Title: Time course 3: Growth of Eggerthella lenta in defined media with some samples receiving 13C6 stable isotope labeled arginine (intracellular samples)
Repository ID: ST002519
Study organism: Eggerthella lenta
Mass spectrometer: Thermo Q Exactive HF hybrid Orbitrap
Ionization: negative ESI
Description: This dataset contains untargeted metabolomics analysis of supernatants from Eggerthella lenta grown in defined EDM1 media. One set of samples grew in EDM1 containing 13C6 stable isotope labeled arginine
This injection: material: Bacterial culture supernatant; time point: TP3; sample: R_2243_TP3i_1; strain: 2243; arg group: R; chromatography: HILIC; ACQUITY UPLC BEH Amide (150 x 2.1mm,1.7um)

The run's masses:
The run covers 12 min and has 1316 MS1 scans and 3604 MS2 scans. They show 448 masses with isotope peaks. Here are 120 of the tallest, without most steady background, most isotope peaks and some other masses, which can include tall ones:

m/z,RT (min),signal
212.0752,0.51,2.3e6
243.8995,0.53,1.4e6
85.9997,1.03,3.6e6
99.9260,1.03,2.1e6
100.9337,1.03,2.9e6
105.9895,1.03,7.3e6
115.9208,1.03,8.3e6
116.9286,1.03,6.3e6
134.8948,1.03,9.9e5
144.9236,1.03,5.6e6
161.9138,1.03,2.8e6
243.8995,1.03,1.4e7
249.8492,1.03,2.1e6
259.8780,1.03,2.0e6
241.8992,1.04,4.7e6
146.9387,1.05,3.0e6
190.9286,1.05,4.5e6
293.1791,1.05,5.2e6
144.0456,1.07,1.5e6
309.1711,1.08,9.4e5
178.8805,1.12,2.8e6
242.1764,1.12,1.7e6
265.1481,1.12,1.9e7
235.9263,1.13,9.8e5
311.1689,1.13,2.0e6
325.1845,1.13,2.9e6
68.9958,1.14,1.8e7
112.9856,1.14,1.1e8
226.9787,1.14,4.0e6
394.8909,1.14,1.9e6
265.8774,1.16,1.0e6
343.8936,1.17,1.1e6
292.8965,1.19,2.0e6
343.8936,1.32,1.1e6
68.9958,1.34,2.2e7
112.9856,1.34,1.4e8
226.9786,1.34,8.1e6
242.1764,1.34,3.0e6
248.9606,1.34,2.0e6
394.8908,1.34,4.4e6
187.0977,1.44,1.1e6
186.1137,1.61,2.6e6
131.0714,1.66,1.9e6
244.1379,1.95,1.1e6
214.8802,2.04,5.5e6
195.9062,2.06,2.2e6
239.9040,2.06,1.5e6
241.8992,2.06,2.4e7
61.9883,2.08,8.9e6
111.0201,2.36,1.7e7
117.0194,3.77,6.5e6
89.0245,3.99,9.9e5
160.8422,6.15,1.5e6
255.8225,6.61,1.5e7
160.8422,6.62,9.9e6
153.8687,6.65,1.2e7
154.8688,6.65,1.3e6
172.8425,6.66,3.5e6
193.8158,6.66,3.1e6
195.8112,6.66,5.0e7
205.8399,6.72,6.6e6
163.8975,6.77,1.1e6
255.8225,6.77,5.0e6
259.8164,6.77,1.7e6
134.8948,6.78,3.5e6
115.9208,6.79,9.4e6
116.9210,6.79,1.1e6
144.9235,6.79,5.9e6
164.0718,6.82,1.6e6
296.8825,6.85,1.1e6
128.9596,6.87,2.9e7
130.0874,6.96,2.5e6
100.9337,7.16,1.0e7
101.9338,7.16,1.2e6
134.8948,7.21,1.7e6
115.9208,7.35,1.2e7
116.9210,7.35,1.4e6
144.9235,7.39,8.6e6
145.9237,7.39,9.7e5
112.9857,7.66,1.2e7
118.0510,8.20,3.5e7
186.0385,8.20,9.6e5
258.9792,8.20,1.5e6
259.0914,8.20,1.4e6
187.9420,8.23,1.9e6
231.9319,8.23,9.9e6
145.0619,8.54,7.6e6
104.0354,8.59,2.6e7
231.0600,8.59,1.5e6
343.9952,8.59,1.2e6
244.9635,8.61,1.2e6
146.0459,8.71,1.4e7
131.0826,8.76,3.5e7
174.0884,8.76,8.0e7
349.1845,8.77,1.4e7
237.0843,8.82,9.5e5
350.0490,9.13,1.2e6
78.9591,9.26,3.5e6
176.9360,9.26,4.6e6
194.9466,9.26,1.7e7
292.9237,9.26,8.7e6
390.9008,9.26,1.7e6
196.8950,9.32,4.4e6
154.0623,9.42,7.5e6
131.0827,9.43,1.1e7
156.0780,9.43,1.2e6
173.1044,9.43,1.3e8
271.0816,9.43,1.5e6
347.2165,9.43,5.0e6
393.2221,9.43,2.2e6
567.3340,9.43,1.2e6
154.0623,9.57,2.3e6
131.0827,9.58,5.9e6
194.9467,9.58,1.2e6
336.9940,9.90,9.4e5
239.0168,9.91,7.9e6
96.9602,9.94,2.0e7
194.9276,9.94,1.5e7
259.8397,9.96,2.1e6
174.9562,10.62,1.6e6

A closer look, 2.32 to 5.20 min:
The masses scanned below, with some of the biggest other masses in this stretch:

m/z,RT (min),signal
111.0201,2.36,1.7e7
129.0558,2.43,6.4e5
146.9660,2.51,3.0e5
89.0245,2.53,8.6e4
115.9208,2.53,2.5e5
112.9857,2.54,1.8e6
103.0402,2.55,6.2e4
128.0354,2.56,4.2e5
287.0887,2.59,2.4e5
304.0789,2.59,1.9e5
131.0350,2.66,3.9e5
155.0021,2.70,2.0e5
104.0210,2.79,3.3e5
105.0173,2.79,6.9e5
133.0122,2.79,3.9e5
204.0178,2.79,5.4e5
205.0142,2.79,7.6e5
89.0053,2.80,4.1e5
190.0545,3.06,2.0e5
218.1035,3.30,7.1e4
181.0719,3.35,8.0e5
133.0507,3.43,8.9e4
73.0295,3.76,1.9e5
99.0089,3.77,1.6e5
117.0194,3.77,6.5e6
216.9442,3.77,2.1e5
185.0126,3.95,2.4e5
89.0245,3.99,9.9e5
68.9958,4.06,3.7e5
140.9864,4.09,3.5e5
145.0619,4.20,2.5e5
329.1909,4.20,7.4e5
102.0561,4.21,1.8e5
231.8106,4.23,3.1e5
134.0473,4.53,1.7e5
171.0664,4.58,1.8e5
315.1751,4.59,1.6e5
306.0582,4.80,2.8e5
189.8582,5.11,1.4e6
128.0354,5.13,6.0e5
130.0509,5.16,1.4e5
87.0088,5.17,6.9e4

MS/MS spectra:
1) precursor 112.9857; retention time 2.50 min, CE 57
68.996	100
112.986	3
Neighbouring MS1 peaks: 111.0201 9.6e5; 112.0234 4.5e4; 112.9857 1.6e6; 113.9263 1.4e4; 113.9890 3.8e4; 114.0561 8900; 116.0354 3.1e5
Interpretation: Likely Trifluoroacetic acid, O=C(O)C(F)(F)F (C2HF3O2, [M-H]-). A better scan would help confirm this. Confidence 0.76.
Peak formulas, by exact mass:
  112.986: C2F3O2- (precursor)
  68.996: CF3- (loss of CO2)
Ranked candidates for C2HF3O2 [M-H]-:
  76% Trifluoroacetic acid, O=C(O)C(F)(F)F
  24% other

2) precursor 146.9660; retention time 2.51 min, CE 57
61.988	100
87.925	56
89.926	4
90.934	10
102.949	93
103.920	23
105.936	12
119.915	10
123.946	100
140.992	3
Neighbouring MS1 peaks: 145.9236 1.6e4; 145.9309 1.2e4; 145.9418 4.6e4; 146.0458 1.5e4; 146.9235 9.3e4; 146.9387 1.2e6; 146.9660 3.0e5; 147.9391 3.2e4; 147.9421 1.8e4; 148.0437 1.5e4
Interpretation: Likely inorganic or metal-containing ion. Confidence 0.80. The spectrum may be mixed.

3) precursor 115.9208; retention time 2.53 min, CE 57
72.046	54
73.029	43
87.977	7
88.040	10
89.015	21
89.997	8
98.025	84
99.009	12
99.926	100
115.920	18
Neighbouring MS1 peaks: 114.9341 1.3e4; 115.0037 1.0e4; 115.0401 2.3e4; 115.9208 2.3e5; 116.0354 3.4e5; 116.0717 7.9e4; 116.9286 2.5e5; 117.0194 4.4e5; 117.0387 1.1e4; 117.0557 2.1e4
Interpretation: No formula scored well. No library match. The spectrum may be mixed.

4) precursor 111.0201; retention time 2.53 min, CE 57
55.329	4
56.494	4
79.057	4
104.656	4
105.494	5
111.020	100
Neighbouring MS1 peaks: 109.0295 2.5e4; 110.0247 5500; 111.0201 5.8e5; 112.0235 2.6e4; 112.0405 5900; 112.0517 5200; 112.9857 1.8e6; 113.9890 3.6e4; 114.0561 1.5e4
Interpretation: Tentative composition C4H3N2O2-. A better scan would help confirm this.

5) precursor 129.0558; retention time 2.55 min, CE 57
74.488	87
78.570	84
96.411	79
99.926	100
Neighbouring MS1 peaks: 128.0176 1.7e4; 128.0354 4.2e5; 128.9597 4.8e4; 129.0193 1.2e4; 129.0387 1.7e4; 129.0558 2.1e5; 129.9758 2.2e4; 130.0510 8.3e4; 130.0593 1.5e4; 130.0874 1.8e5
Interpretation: The ion is C6H9O3-. A better scan would help confirm this. Some main peaks are unassigned, so the spectrum may be mixed.

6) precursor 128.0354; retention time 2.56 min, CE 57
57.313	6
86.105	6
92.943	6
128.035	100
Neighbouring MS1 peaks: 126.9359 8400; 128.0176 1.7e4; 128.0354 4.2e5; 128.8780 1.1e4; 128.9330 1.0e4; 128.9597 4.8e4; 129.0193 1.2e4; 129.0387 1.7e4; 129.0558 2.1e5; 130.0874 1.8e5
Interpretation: Tentative composition C5H6NO3-. A better scan would help confirm this.

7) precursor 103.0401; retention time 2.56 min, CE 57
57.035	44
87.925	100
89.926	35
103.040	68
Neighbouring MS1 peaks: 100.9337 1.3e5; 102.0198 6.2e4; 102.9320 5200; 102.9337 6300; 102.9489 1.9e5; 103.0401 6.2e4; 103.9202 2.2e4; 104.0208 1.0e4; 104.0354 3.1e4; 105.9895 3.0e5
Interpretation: The ion is C4H7O3-. Some main peaks are unassigned, so the spectrum may be mixed. The spectrum may be mixed.

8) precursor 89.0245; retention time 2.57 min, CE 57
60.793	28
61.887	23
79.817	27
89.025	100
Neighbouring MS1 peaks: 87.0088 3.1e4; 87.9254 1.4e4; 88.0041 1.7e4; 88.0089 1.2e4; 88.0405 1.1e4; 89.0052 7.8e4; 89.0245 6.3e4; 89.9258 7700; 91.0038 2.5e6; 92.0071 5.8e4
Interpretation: Tentative composition C3H5O3-. A better scan would help confirm this. The spectrum may be mixed.

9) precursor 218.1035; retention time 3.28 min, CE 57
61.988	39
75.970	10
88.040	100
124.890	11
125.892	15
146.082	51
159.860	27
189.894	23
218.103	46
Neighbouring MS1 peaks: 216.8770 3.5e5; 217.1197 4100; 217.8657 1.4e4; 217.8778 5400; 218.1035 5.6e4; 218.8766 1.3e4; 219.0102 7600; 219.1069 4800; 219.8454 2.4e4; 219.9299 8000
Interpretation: The ion is C9H16NO5-. Confidence 1.00.
Peak formulas, by exact mass:
  218.103: C9H16NO5- (precursor)
  146.082: C6H12NO3- (loss of C3H4O2)
  88.040: C3H6NO2-

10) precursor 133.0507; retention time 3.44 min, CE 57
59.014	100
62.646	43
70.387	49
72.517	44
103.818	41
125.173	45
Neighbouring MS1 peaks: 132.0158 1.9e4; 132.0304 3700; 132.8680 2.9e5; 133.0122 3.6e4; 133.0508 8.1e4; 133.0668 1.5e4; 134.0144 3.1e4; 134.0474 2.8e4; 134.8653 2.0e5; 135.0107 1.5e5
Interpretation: The ion is C5H9O4-. A better scan would help confirm this. The spectrum may be mixed.

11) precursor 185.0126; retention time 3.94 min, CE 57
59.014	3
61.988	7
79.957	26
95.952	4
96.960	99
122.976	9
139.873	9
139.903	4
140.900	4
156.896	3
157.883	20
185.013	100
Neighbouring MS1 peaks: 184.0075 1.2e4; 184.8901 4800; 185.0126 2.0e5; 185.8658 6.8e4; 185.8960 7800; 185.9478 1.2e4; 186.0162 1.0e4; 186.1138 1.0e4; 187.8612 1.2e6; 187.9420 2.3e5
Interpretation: Ion C4H9O6S-, likely [M-H]- of C4H10O6S; structure open. Confidence 1.00.
Peak formulas, by exact mass:
  185.013: C4H9O6S- (precursor)
  122.976: C2H3O4S- (loss of C2H6O2)
  96.960: HO4S- (loss of C4H8O2)
Ranked candidates for C4H10O6S [M-H]-:
  20% 2-(2-hydroxyethoxy)ethyl hydrogen sulfate, O=S(=O)(O)OCCOCCO (in silico)
  80% other

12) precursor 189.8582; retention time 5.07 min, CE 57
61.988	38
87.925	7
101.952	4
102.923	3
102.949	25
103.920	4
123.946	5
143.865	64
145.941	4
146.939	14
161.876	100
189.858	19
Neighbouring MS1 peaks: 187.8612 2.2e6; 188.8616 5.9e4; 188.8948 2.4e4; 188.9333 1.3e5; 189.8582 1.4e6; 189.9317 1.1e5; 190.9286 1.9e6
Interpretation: Likely inorganic or metal-containing ion. Confidence 0.80.

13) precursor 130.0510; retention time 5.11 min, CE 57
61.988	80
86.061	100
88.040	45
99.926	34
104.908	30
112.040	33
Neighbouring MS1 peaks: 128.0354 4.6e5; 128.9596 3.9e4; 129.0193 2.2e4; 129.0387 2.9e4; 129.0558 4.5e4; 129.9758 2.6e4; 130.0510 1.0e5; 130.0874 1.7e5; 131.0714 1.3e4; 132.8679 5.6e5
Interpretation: The ion is C5H8NO3-. A better scan would help confirm this. Confidence 0.98. The spectrum may be mixed.
Peak formulas, by exact mass:
  112.040: C5H6NO2- (loss of H2O)
  88.040: C3H6NO2- (loss of C2H2O)
  86.061: C4H8NO- (loss of CO2)

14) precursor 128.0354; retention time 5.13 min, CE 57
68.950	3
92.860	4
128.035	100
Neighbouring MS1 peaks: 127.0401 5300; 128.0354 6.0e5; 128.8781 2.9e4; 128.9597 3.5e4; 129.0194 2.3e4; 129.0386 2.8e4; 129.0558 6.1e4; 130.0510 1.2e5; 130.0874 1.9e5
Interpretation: The ion is C5H6NO3-. A better scan would help confirm this.

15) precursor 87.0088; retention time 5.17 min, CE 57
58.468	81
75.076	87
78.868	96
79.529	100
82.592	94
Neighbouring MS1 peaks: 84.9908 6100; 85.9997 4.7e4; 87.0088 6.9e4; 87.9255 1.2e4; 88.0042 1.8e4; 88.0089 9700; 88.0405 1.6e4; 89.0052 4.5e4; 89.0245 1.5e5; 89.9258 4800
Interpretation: Tentative composition C3H3O3-. A better scan would help confirm this. Some main peaks are unassigned, so the spectrum may be mixed.

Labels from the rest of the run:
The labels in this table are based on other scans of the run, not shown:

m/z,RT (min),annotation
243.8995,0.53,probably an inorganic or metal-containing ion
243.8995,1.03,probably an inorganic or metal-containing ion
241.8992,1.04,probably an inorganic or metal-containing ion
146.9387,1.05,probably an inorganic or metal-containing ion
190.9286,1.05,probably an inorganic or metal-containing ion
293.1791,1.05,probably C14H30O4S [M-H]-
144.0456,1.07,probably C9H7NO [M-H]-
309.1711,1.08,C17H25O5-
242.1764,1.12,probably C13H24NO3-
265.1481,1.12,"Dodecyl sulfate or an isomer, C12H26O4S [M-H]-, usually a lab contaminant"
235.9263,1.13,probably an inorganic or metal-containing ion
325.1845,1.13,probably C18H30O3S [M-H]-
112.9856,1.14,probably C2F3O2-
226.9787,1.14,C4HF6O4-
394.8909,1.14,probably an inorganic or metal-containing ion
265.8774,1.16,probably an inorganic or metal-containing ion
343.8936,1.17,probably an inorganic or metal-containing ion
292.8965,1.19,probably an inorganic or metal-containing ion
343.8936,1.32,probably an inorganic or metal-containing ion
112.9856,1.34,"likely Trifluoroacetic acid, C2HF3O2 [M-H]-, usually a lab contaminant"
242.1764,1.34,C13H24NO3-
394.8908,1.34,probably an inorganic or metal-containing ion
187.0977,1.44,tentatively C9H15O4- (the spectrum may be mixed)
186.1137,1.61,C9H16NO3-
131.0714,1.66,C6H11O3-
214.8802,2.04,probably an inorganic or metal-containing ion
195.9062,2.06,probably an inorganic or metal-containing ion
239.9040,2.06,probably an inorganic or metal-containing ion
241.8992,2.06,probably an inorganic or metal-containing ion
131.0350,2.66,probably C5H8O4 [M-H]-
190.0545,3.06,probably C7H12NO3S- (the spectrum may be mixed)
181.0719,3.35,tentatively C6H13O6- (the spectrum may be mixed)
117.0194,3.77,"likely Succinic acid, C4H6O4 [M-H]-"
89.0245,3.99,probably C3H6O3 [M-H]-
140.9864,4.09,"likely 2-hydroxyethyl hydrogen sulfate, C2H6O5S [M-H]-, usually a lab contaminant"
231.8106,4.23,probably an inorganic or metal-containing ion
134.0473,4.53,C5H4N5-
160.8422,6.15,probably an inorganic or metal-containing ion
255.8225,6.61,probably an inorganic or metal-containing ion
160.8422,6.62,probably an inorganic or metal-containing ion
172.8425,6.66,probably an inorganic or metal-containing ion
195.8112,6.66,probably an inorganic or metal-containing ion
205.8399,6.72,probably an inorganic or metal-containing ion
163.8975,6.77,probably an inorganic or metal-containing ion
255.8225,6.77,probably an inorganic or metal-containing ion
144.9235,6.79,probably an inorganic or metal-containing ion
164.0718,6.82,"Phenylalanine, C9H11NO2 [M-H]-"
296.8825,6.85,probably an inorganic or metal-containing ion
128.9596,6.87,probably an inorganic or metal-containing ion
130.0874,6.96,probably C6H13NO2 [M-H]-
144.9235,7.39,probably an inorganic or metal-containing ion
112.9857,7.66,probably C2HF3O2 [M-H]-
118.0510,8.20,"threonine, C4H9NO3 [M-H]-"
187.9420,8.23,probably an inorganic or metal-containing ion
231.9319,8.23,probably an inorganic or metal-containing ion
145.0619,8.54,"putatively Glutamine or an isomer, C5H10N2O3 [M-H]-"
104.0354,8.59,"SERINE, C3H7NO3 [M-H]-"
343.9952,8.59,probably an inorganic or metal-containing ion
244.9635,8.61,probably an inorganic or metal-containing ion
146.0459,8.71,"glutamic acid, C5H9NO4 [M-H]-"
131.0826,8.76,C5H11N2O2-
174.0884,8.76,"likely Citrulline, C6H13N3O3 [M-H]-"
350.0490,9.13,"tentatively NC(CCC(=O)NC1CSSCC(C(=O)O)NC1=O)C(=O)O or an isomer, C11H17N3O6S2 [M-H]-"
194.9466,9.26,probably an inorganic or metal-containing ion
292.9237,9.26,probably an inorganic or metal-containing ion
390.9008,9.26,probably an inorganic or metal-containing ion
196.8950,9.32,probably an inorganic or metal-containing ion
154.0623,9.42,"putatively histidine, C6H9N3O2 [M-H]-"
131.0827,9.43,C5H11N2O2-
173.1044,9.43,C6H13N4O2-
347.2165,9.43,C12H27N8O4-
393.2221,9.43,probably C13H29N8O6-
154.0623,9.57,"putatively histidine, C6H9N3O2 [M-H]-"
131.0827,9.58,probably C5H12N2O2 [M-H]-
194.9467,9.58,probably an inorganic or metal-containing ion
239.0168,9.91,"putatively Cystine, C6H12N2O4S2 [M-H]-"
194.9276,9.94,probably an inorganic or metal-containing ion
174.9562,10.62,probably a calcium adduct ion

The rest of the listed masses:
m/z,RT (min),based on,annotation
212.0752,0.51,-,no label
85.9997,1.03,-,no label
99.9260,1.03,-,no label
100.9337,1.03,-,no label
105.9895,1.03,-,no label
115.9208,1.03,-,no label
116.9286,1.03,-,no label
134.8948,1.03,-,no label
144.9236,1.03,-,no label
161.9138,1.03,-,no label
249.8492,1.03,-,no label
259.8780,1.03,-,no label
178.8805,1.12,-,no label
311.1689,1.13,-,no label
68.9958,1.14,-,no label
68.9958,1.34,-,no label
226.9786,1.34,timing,"probably [2M-H]- of the molecule that gives 112.9856 (likely Trifluoroacetic acid), usually a lab contaminant"
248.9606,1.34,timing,"probably [2M+Na-2H]- of the molecule that gives 112.9856 (likely Trifluoroacetic acid), usually a lab contaminant"
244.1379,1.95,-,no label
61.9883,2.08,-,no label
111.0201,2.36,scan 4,tentatively C4H3N2O2-
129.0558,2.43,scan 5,probably C6H9O3- (the spectrum may be mixed)
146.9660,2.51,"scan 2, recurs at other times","probably an inorganic or metal-containing ion (perhaps background, or a peak's tail)"
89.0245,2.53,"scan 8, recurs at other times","tentatively C3H5O3- (the spectrum may be mixed) (perhaps background, or a peak's tail)"
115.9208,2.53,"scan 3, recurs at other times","no label (perhaps background, or a peak's tail)"
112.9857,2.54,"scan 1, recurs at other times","likely Trifluoroacetic acid, C2HF3O2 [M-H]-, usually a lab contaminant (perhaps background, or a peak's tail)"
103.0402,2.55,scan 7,probably C4H7O3- (the spectrum may be mixed)
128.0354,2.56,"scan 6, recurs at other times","tentatively C5H6NO3- (perhaps background, or a peak's tail)"
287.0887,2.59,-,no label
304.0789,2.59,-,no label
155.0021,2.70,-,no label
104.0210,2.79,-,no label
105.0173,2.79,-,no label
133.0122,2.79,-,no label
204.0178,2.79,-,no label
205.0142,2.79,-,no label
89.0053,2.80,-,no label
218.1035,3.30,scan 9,C9H16NO5-
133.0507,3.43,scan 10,probably C5H9O4- (the spectrum may be mixed)
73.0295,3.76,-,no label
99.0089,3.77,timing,probably [M-H-H2O]- of the molecule that gives 117.0194 (likely Succinic acid)
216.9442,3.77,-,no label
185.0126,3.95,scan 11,probably C4H10O6S [M-H]-
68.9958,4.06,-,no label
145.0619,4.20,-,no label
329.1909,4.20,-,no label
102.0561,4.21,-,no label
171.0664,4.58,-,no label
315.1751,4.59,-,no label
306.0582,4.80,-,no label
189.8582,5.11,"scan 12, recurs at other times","probably an inorganic or metal-containing ion (perhaps background, or a peak's tail)"
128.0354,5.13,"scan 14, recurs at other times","probably C5H6NO3- (perhaps background, or a peak's tail)"
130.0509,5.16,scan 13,probably C5H8NO3- (the spectrum may be mixed)
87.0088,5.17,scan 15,tentatively C3H3O3- (the spectrum may be mixed)
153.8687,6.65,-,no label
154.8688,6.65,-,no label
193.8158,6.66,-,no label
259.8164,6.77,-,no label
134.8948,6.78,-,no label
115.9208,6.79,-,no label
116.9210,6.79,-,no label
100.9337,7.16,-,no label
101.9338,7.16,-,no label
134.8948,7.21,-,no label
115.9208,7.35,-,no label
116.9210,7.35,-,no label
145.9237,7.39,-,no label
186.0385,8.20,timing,probably [M-H+HCOONa]- of the molecule that gives 118.0510 (threonine)
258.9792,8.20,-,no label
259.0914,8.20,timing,probably [2M+Na-2H]- of the molecule that gives 118.0510 (threonine)
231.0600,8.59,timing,probably [2M+Na-2H]- of the molecule that gives 104.0354 (SERINE)
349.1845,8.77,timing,probably [2M-H]- of the molecule that gives 174.0884 (likely Citrulline)
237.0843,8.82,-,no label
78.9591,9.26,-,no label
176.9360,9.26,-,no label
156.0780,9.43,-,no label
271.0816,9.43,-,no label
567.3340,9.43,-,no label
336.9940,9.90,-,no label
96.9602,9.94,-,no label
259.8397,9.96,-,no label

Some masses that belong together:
- At 1.34 min, 3 masses probably come from one molecule, likely Trifluoroacetic acid (C2HF3O2), usually a lab contaminant: 112.9856 [M-H]-, 226.9786 [2M-H]- and 248.9606 [2M+Na-2H]-.
- At 3.77 min, 2 masses probably come from one molecule, likely Succinic acid (C4H6O4): 117.0194 [M-H]- and 99.0089 [M-H-H2O]-.
- At 8.20 min, 3 masses probably come from one molecule, threonine (C4H9NO3): 118.0510 [M-H]-, 186.0385 [M-H+HCOONa]- and 259.0914 [2M+Na-2H]-.
- At 8.59 min, 2 masses probably come from one molecule, SERINE (C3H7NO3): 104.0354 [M-H]- and 231.0600 [2M+Na-2H]-.
- At 8.76 min, 2 masses probably come from one molecule, likely Citrulline (C6H13N3O3): 174.0884 [M-H]- and 349.1845 [2M-H]-.